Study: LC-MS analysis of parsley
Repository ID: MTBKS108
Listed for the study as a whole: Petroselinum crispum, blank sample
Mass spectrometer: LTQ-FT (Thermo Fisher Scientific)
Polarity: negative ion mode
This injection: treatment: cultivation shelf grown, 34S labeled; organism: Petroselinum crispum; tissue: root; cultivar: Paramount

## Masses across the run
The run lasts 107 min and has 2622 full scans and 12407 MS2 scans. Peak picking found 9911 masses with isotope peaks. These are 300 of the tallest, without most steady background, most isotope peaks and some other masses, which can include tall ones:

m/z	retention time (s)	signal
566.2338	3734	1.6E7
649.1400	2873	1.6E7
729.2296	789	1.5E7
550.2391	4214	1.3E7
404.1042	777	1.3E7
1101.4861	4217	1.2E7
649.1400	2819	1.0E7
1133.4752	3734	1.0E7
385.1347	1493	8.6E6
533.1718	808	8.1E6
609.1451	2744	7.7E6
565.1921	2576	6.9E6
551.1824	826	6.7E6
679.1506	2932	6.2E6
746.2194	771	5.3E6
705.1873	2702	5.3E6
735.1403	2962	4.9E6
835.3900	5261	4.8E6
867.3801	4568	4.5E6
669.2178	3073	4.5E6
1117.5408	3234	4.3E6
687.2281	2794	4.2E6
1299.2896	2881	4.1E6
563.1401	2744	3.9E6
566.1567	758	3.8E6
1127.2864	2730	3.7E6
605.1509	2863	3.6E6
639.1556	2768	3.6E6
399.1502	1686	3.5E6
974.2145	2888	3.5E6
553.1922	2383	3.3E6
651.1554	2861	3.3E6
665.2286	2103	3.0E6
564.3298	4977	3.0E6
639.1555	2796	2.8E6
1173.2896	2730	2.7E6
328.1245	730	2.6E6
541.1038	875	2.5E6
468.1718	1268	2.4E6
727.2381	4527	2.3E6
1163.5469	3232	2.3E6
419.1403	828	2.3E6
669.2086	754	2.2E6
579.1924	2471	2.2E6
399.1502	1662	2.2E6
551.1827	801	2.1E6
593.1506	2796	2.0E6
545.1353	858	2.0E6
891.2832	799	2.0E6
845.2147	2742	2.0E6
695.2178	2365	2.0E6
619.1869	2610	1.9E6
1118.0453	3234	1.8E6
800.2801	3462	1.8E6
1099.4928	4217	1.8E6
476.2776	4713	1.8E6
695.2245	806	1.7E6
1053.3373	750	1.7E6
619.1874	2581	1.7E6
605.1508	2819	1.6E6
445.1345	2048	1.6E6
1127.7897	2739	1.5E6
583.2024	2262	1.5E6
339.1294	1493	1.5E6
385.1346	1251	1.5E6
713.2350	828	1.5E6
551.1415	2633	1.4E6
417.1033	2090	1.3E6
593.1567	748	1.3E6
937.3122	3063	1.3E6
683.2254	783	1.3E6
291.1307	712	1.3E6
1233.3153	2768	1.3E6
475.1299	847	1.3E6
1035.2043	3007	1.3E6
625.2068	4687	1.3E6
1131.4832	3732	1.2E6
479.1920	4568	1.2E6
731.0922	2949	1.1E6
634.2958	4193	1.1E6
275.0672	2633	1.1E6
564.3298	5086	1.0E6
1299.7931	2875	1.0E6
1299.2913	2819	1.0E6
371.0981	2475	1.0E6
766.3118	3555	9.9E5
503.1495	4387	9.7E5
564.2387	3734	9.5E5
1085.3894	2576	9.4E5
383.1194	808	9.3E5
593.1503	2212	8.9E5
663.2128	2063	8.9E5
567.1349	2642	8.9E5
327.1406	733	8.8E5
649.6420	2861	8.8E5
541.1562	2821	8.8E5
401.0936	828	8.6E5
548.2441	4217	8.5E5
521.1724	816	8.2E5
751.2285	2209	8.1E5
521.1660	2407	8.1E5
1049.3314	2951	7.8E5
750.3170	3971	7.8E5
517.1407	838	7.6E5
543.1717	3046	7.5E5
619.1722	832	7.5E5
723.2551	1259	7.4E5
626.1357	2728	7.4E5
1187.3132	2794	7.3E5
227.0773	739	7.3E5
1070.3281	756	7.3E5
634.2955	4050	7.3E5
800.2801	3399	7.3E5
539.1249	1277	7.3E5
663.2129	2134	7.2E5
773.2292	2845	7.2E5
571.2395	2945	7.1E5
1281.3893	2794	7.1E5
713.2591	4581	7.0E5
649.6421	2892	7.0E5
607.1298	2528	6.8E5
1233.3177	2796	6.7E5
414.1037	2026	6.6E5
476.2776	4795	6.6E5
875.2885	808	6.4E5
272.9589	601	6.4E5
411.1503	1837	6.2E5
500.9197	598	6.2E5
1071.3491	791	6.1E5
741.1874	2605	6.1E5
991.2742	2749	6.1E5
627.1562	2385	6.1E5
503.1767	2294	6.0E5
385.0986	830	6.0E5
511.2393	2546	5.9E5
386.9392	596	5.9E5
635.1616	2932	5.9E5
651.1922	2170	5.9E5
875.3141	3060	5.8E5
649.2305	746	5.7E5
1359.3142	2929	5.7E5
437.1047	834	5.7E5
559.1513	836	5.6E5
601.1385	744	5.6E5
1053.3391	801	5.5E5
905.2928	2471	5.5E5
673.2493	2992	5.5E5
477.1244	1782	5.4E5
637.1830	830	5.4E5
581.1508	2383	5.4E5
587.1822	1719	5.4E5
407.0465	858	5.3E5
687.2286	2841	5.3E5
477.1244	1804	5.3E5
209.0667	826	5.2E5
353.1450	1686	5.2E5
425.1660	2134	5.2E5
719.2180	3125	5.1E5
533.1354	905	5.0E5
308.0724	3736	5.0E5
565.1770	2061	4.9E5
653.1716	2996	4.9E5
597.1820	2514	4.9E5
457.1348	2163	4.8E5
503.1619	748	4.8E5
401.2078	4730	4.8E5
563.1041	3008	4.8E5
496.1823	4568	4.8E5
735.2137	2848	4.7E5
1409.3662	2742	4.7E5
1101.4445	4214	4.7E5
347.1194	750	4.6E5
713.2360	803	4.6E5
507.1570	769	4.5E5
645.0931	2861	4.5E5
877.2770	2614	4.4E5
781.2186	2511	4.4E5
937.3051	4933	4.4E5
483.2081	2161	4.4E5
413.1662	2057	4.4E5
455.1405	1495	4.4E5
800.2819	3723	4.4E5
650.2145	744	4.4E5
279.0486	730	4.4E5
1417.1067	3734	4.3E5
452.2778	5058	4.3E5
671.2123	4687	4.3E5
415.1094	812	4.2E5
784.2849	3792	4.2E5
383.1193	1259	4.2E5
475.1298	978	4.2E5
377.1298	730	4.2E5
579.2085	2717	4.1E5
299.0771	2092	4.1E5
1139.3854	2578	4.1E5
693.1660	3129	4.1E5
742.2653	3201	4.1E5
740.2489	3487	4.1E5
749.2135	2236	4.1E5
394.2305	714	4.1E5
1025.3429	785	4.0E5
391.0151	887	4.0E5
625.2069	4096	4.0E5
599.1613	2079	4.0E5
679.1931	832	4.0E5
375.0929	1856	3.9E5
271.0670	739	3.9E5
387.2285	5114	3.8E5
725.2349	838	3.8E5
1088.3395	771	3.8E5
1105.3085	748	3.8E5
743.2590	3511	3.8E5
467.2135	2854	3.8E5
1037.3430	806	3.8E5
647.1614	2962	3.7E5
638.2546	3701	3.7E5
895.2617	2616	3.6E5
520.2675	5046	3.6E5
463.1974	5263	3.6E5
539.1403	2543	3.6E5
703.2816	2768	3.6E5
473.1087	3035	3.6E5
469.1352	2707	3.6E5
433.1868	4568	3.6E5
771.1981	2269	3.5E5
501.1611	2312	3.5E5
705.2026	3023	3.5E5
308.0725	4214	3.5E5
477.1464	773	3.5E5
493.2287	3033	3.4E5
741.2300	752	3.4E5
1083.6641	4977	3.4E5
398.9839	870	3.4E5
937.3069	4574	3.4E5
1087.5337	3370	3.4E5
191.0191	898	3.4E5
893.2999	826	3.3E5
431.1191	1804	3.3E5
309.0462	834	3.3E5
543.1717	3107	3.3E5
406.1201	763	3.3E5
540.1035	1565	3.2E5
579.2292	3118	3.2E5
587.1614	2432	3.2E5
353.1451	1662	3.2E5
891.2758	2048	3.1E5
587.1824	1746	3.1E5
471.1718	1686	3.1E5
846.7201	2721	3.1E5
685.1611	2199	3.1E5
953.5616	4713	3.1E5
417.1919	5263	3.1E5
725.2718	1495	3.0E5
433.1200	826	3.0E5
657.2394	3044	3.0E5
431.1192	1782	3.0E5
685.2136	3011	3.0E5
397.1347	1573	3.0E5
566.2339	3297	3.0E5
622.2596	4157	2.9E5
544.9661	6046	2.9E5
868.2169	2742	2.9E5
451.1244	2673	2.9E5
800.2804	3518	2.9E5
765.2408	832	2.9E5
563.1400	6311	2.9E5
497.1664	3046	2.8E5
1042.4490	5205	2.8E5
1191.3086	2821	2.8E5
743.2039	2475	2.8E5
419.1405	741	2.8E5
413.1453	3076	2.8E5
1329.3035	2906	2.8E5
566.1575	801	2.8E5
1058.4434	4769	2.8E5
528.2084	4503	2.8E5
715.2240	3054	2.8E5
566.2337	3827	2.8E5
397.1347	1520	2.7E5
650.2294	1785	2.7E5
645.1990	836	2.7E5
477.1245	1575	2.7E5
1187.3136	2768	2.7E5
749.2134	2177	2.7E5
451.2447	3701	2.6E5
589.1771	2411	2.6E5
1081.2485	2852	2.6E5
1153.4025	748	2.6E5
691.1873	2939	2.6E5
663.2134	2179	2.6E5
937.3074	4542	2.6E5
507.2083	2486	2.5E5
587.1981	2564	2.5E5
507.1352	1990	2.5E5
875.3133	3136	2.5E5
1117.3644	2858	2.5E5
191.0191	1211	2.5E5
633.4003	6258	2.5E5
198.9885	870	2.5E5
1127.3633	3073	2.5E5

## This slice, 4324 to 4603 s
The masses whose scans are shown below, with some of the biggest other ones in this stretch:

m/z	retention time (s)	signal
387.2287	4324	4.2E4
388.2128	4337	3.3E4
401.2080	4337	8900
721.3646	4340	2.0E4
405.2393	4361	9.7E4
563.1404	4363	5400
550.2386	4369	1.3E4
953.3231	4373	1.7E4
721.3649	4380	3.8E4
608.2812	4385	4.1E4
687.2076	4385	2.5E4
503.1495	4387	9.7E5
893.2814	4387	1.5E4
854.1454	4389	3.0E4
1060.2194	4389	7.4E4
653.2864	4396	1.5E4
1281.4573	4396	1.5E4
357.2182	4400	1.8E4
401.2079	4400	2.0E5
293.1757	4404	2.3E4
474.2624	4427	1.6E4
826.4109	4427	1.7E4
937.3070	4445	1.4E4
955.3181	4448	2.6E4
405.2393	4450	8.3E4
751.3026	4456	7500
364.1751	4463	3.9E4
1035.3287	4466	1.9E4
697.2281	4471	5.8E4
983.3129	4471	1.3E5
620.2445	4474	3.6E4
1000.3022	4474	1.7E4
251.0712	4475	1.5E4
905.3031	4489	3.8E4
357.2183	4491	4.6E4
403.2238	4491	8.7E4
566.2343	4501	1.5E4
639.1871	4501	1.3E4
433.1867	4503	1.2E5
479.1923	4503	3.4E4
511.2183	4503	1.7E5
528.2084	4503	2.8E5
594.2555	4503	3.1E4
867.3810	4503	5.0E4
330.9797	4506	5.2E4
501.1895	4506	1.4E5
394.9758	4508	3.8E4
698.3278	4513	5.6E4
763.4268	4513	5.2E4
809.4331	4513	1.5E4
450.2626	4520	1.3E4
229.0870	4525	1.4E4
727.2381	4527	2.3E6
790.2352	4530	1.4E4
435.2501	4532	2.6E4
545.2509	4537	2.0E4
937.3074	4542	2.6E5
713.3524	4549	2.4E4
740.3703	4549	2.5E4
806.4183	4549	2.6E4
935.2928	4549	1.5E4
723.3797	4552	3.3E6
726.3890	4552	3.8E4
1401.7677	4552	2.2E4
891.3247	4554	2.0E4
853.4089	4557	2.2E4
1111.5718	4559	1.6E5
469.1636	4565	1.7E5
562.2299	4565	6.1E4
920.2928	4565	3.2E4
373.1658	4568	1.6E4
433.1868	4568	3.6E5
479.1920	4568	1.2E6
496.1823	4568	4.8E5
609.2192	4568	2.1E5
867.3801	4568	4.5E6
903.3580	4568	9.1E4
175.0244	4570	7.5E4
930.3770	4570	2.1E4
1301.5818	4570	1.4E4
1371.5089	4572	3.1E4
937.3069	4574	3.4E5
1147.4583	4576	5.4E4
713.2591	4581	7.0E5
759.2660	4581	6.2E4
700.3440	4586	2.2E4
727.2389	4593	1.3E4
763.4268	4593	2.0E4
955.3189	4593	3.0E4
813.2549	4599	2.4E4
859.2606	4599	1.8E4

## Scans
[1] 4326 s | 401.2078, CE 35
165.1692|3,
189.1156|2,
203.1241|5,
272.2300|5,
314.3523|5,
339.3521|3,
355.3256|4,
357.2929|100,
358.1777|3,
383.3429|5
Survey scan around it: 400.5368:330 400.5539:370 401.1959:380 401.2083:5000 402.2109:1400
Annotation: Composition C22H29N2O5-; not identified further. A better scan would help confirm this. Much of the strong signal is not assigned to this ion.

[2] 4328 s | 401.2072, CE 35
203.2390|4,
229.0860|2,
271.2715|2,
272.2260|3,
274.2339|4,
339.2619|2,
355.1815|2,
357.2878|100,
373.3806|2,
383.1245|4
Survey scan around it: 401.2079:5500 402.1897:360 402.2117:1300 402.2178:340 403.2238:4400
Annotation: Composition C22H29N2O5-; not identified further. A better scan would help confirm this. Much of the strong signal is not assigned to this ion.

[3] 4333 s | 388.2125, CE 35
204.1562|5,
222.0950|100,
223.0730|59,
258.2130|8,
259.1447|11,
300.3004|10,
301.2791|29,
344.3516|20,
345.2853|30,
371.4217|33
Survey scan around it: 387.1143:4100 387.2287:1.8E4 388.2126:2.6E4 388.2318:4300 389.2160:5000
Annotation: Best ion formula, uncertain: C22H30NO5-. A better scan would help confirm this. Much of the strong signal is not assigned to this ion.

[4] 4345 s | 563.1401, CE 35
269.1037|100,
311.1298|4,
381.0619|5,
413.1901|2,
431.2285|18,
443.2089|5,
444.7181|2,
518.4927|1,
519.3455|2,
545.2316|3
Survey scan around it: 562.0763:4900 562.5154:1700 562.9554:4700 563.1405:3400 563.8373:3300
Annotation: Best ion formula, uncertain: C26H27O14-. (p = 0.82) The spectrum may be mixed.
Peak assignments: 269.1037 C13H17O6- | 311.1298 C19H19O4- | 381.0619 C20H13O8-
Possible structures for C26H28O14 [M-H]- (probability): Schaftoside, O=c1cc(-c2ccc(O)cc2)oc2c(C3OCC(O)C(O)C3O)c(O)c(C3OC(CO)C(O)C(O)C3O)c(O)c12 26% | Apiin, O=c1cc(-c2ccc(O)cc2)oc2cc(OC3OC(CO)C(O)C(O)C3OC3OCC(O)(CO)C3O)cc(O)c12 4% | other 70%

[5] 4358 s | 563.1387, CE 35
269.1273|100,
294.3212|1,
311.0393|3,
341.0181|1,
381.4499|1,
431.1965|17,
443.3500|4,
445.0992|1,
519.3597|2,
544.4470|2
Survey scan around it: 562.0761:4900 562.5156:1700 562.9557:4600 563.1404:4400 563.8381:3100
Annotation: Best ion formula, uncertain: C26H27O14-. A better scan would help confirm this. Much of the strong signal is not assigned to this ion. The spectrum may be mixed.

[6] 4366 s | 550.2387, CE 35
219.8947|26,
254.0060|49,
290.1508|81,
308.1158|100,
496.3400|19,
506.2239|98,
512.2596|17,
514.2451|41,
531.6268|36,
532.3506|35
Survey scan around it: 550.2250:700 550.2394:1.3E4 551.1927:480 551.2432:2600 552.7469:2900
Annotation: Ranked ion formulas (unconfirmed): C20H45N3O8PS2- 0.19. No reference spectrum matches.

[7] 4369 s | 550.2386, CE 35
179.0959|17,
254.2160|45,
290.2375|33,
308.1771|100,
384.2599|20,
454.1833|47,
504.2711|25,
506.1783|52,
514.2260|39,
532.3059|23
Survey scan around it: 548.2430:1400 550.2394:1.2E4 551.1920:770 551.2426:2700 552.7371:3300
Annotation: Ranked ion formulas (unconfirmed): C20H45N3O8PS2- 0.20. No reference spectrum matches.

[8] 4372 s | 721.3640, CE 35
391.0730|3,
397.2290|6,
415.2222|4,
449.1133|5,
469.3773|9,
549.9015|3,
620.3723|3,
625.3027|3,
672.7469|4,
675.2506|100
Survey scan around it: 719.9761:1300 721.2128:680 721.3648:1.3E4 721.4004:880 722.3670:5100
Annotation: Best ion formula, uncertain: C34H57O16-. A better scan would help confirm this. Much of the strong signal is not assigned to this ion.

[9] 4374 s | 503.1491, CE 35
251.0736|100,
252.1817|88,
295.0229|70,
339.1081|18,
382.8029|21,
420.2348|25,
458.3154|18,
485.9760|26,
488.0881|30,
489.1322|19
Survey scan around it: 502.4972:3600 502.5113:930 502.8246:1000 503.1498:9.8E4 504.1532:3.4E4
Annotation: The ion at 251.0736 would be the monomer if this is a proton-bound dimer. Ranked ion formulas (unconfirmed): C24H27N2O8S- 0.19. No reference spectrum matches.

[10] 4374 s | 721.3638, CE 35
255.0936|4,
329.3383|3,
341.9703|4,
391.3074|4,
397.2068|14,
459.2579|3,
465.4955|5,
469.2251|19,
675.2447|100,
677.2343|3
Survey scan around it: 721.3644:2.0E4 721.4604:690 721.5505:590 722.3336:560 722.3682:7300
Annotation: Best ion formula, uncertain: C34H57O16-. A better scan would help confirm this. Much of the strong signal is not assigned to this ion.

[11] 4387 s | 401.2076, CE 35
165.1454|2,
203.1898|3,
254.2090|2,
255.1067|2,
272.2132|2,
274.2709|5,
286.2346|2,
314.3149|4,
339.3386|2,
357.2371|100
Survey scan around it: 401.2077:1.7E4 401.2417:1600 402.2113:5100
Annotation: Composition C22H29N2O5-; not identified further. A better scan would help confirm this. Much of the strong signal is not assigned to this ion.

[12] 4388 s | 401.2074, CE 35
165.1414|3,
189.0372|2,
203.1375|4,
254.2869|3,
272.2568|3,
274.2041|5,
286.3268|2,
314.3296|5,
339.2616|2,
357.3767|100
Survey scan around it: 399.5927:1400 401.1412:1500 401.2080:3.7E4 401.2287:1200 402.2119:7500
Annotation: Composition C22H29N2O5-; not identified further. A better scan would help confirm this. Much of the strong signal is not assigned to this ion.

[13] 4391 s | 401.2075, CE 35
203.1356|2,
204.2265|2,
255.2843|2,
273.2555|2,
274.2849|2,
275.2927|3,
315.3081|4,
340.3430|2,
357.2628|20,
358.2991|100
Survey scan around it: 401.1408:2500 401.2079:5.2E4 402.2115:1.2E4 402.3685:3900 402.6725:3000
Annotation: Composition C22H29N2O5-; not identified further. A better scan would help confirm this. Much of the strong signal is not assigned to this ion.

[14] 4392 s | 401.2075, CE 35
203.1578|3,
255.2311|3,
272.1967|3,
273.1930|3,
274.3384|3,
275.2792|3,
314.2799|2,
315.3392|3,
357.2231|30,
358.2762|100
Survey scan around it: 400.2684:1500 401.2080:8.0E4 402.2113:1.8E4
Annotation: Composition C22H29N2O5-; not identified further. A better scan would help confirm this. Much of the strong signal is not assigned to this ion.

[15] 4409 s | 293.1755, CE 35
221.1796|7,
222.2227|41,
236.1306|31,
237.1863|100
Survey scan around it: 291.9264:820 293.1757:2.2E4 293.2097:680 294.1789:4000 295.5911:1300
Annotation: Composition C17H25O4-; not identified further. (p = 1.00).
Peak assignments: 237.1863 C15H25O2-

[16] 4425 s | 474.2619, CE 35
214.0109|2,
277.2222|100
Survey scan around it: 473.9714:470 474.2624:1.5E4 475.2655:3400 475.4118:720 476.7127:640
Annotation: Composition C23H41NO7P-; not identified further. A better scan would help confirm this.

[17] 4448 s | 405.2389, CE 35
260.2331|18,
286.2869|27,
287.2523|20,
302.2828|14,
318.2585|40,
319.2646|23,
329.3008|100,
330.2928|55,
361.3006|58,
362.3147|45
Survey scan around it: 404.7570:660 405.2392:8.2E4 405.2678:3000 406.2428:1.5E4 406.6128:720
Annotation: Composition C22H33N2O5-; not identified further. A better scan would help confirm this. Much of the strong signal is not assigned to this ion.

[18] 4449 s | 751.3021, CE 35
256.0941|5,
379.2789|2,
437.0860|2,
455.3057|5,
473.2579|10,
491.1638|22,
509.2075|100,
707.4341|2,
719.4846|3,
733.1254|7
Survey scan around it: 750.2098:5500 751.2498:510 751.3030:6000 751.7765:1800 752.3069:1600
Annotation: Level 4: C36H42F2N8O8 | [M-H]-.

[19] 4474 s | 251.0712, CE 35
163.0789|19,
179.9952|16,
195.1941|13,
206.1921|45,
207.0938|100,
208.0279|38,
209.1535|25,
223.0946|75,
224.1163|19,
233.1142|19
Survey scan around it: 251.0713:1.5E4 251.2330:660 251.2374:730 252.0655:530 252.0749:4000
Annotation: Composition C16H11O3-; not identified further. A better scan would help confirm this.

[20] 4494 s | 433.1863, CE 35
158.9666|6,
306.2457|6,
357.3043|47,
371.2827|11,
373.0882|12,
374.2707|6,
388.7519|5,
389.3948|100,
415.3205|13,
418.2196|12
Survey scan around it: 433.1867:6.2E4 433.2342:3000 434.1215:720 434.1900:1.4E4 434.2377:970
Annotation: Best ion formula, uncertain: C23H29O8-. Much of the strong signal is not assigned to this ion.

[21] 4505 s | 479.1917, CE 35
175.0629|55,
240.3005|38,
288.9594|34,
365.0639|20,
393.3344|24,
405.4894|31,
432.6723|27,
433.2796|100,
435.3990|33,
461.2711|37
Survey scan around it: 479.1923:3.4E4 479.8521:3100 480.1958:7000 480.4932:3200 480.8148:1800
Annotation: Comes out with scan 20, and together they fit one molecule, C23H30O8, as [M-H]- there and [M+HCOO]- here. So this ion is probably C24H31O10-.

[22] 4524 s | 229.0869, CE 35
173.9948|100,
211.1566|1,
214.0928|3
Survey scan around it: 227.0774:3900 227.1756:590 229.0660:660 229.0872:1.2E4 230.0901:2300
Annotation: Best ion formula, uncertain: C14H13O3-. A better scan would help confirm this. Much of the strong signal is not assigned to this ion.

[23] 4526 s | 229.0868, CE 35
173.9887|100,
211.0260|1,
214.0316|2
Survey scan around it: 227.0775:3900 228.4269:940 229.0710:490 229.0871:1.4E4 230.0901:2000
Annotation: Best ion formula, uncertain: C14H13O3-. A better scan would help confirm this. Much of the strong signal is not assigned to this ion.

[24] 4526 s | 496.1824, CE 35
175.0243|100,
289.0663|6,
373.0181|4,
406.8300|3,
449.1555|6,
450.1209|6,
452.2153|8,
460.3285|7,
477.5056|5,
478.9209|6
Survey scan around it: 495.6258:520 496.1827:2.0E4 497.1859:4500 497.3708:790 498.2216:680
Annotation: Ranked ion formulas (unconfirmed): C23H30NO11- 0.35. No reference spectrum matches.

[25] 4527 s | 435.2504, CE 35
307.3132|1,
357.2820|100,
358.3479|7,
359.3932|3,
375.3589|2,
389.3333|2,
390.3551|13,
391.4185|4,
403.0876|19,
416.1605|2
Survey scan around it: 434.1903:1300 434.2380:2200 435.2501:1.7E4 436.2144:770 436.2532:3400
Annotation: Best ion formula, uncertain: C23H35N2O6-. A better scan would help confirm this. Much of the strong signal is not assigned to this ion.

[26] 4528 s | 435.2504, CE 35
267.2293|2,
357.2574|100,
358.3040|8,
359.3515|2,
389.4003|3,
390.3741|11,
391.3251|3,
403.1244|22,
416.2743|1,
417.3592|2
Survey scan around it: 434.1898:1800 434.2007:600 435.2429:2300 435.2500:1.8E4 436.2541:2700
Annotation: Best ion formula, uncertain: C23H35N2O6-. A better scan would help confirm this.

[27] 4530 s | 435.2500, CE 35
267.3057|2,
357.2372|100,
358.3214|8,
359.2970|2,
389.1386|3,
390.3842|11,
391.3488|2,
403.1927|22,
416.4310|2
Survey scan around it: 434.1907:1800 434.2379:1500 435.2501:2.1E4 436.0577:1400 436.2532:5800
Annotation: Best ion formula, uncertain: C23H35N2O6-. A better scan would help confirm this.

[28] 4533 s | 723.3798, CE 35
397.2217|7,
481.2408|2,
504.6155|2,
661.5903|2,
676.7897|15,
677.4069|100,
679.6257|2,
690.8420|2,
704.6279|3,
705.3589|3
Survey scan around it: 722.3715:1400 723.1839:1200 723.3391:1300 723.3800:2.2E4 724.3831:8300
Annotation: Ranked ion formulas (unconfirmed): C45H53F2N2O2S- 0.13. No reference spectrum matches.

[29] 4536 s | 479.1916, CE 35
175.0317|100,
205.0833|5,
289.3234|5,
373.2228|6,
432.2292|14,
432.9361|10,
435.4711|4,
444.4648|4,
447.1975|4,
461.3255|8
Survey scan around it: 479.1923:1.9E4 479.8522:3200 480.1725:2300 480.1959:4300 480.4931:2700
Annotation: Best ion formula, uncertain: C24H31O10-. A better scan would help confirm this. Much of the strong signal is not assigned to this ion.

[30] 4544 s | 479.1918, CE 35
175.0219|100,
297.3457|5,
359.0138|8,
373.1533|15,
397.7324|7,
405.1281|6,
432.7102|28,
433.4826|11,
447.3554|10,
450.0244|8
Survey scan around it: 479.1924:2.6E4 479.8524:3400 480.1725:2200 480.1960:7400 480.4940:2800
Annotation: Best ion formula, uncertain: C24H31O10-. Much of the strong signal is not assigned to this ion.

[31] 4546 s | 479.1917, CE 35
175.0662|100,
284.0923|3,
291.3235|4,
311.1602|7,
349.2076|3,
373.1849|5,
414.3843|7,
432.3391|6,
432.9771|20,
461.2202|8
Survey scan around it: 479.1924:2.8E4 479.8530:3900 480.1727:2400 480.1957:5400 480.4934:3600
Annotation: Best ion formula, uncertain: C24H31O10-. Much of the strong signal is not assigned to this ion.

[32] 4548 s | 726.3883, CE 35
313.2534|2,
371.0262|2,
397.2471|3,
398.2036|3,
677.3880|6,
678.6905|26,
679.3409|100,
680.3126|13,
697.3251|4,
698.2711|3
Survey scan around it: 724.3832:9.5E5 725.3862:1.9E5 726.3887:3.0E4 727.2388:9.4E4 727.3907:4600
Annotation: Ranked ion formulas (unconfirmed): C37H60NO11S- 0.19. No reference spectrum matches.

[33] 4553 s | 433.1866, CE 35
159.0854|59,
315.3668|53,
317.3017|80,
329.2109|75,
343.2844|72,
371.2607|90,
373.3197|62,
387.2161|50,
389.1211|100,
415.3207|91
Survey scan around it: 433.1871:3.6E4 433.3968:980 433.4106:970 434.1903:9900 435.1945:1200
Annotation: This mass peaks at the same time as that of scan 29, and the two masses fit one molecule, C23H30O8, as [M+HCOO]- there and [M-H]- here. That would make the ion C23H29O8-.

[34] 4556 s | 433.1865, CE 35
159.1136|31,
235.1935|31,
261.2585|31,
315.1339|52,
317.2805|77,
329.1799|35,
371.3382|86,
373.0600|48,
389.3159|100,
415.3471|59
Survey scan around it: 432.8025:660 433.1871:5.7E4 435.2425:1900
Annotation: This mass peaks at the same time as that of scan 29, and the two masses fit one molecule, C23H30O8, as [M+HCOO]- there and [M-H]- here. The ion is then C23H29O8-.

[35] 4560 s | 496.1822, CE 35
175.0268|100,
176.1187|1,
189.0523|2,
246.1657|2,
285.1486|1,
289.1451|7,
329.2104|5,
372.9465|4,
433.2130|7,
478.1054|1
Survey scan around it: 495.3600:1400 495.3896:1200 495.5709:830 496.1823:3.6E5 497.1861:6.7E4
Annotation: This mass peaks at the same time as that of scan 29, and together they fit one molecule, C23H30O8, as [M+HCOO]- there and [M+NO3]- here. Without that clue: Formula: undetermined. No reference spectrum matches.

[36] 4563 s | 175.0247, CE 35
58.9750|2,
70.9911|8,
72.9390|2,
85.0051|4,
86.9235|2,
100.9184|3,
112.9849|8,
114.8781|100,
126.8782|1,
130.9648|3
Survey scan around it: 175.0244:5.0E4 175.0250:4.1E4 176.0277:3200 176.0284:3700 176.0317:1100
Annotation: Best ion formula, uncertain: C6H7O6-. Much of the strong signal is not assigned to this ion.

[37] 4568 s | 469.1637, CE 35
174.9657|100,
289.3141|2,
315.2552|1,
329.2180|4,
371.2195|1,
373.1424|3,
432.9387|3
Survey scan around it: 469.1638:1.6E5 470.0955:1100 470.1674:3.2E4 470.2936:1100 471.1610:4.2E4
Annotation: This mass peaks at the same time as that of scan 29, and the two masses fit one molecule, C23H30O8, as [M+HCOO]- there and [M+Cl]- here. From this scan alone: Ranked ion formulas (unconfirmed): C23H30ClO8- 0.12. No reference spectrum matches.

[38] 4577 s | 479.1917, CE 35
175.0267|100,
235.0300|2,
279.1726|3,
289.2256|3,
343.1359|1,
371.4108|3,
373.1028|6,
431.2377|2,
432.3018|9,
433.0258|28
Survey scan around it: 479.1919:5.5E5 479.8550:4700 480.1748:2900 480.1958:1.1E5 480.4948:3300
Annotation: Best ion formula, uncertain: C24H31O10-. Much of the strong signal is not assigned to this ion.

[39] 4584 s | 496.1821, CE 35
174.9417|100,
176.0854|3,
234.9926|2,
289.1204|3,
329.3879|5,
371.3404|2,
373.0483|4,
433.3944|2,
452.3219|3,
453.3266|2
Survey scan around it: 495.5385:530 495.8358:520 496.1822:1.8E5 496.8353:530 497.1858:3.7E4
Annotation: This mass peaks at the same time as that of scan 29, and the two masses fit one molecule, C23H30O8, as [M+HCOO]- there and [M+NO3]- here. From this scan alone: Ranked ion formulas (unconfirmed): C19H36N3O6P2S- 0.19. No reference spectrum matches.

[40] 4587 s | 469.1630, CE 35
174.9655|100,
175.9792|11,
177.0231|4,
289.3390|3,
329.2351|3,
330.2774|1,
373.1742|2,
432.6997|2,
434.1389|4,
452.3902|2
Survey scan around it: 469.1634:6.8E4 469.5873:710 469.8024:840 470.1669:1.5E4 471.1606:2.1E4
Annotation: This mass peaks at the same time as that of scan 29, and the two masses fit one molecule, C23H30O8, as [M+HCOO]- there and [M+Cl]- here. Going by this scan only: Ranked ion formulas (unconfirmed): C22H25ClF3N4O2- 0.34. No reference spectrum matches.

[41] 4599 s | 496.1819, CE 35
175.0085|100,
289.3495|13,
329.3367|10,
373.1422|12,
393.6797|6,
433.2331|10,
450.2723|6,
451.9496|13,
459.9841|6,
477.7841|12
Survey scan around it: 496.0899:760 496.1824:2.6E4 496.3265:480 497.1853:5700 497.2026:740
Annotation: This mass peaks at the same time as that of scan 29, and the two masses fit one molecule, C23H30O8, as [M+HCOO]- there and [M+NO3]- here. From this scan alone: Ranked ion formulas (unconfirmed): C19H36N3O6P2S- 0.23. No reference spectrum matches.

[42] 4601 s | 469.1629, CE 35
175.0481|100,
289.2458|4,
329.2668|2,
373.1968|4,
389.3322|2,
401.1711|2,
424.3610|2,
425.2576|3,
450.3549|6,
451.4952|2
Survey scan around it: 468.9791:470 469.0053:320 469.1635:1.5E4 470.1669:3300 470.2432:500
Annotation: This mass peaks at the same time as that of scan 29, and together they fit one molecule, C23H30O8, as [M+HCOO]- there and [M+Cl]- here. Going by this scan only: Ranked ion formulas (unconfirmed): C22H25ClF3N4O2- 0.27. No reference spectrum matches.

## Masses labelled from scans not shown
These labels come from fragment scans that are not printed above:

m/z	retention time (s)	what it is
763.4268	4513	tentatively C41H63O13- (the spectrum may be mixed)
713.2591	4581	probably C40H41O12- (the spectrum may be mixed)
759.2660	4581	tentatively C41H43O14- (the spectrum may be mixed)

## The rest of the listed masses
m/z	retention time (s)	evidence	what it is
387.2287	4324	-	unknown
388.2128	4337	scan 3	tentatively C22H30NO5- (the spectrum may be mixed)
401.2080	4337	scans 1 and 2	probably C22H29N2O5- (the spectrum may be mixed)
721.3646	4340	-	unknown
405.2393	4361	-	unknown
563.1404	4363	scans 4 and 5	tentatively C26H27O14- (the spectrum may be mixed)
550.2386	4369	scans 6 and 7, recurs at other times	unknown (perhaps background, or a peak's tail)
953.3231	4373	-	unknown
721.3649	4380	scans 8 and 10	tentatively C34H57O16- (the spectrum may be mixed)
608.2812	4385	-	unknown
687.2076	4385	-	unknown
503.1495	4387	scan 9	unknown
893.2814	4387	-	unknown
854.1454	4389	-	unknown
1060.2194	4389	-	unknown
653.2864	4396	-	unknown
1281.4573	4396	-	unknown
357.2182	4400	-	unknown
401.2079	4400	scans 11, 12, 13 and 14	probably C22H29N2O5- (the spectrum may be mixed)
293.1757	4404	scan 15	C17H25O4-
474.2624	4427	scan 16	probably C23H41NO7P-
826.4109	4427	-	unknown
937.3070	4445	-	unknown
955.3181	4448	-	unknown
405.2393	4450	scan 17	probably C22H33N2O5- (the spectrum may be mixed)
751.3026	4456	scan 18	probably C36H42F2N8O8 [M-H]-
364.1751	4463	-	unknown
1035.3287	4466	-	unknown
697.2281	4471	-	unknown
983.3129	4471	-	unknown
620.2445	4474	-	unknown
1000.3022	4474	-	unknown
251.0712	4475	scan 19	probably C16H11O3-
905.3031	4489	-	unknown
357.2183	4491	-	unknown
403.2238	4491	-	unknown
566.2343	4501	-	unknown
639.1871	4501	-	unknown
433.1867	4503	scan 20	tentatively C23H29O8- (the spectrum may be mixed), which with 479.1923 and 867.3810 fits [M-H]- of C23H30O8
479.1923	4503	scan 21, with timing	probably [M+HCOO]- of the molecule that gives 433.1867 (tentatively C23H30O8)
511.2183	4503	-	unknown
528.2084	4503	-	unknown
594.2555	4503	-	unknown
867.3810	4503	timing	probably [2M-H]- of the molecule that gives 433.1867 (tentatively C23H30O8)
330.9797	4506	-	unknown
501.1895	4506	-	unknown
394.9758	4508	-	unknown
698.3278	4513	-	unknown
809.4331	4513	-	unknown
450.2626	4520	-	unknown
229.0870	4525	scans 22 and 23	tentatively C14H13O3- (the spectrum may be mixed)
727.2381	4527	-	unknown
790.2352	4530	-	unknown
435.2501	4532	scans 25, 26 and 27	tentatively C23H35N2O6- (the spectrum may be mixed)
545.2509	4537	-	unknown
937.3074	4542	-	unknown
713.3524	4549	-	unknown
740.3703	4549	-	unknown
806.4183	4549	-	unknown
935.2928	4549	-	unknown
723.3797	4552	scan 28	unknown
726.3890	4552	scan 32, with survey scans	probably an isotope peak of 723.3797
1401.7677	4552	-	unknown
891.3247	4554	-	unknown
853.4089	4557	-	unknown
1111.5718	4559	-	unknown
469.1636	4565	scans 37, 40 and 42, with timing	probably [M+Cl]- of the molecule that gives 479.1920 (tentatively C23H30O8)
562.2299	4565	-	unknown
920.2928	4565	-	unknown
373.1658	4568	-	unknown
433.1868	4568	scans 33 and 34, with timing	probably [M-H]- of the molecule that gives 479.1920 (tentatively C23H30O8)
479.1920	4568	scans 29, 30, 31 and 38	tentatively C24H31O10- (the spectrum may be mixed), which with 433.1868, 469.1636 and 496.1823 fits [M+HCOO]- of C23H30O8
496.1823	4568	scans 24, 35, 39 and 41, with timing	probably [M+NO3]- of the molecule that gives 479.1920 (tentatively C23H30O8)
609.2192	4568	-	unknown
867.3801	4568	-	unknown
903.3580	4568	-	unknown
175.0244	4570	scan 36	tentatively C6H7O6- (the spectrum may be mixed)
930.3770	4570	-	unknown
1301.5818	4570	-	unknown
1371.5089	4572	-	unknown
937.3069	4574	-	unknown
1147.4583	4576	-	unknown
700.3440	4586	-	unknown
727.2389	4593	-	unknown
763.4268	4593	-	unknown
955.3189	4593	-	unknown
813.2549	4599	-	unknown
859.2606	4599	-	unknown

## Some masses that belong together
- At 4503 s, 3 masses probably come from one molecule, C23H30O8: 433.1867 [M-H]-, 479.1923 [M+HCOO]- and 867.3810 [2M-H]-.
- At 4568 s, 4 masses probably come from one molecule, C23H30O8: 479.1920 [M+HCOO]-, 433.1868 [M-H]-, 469.1636 [M+Cl]- and 496.1823 [M+NO3]-.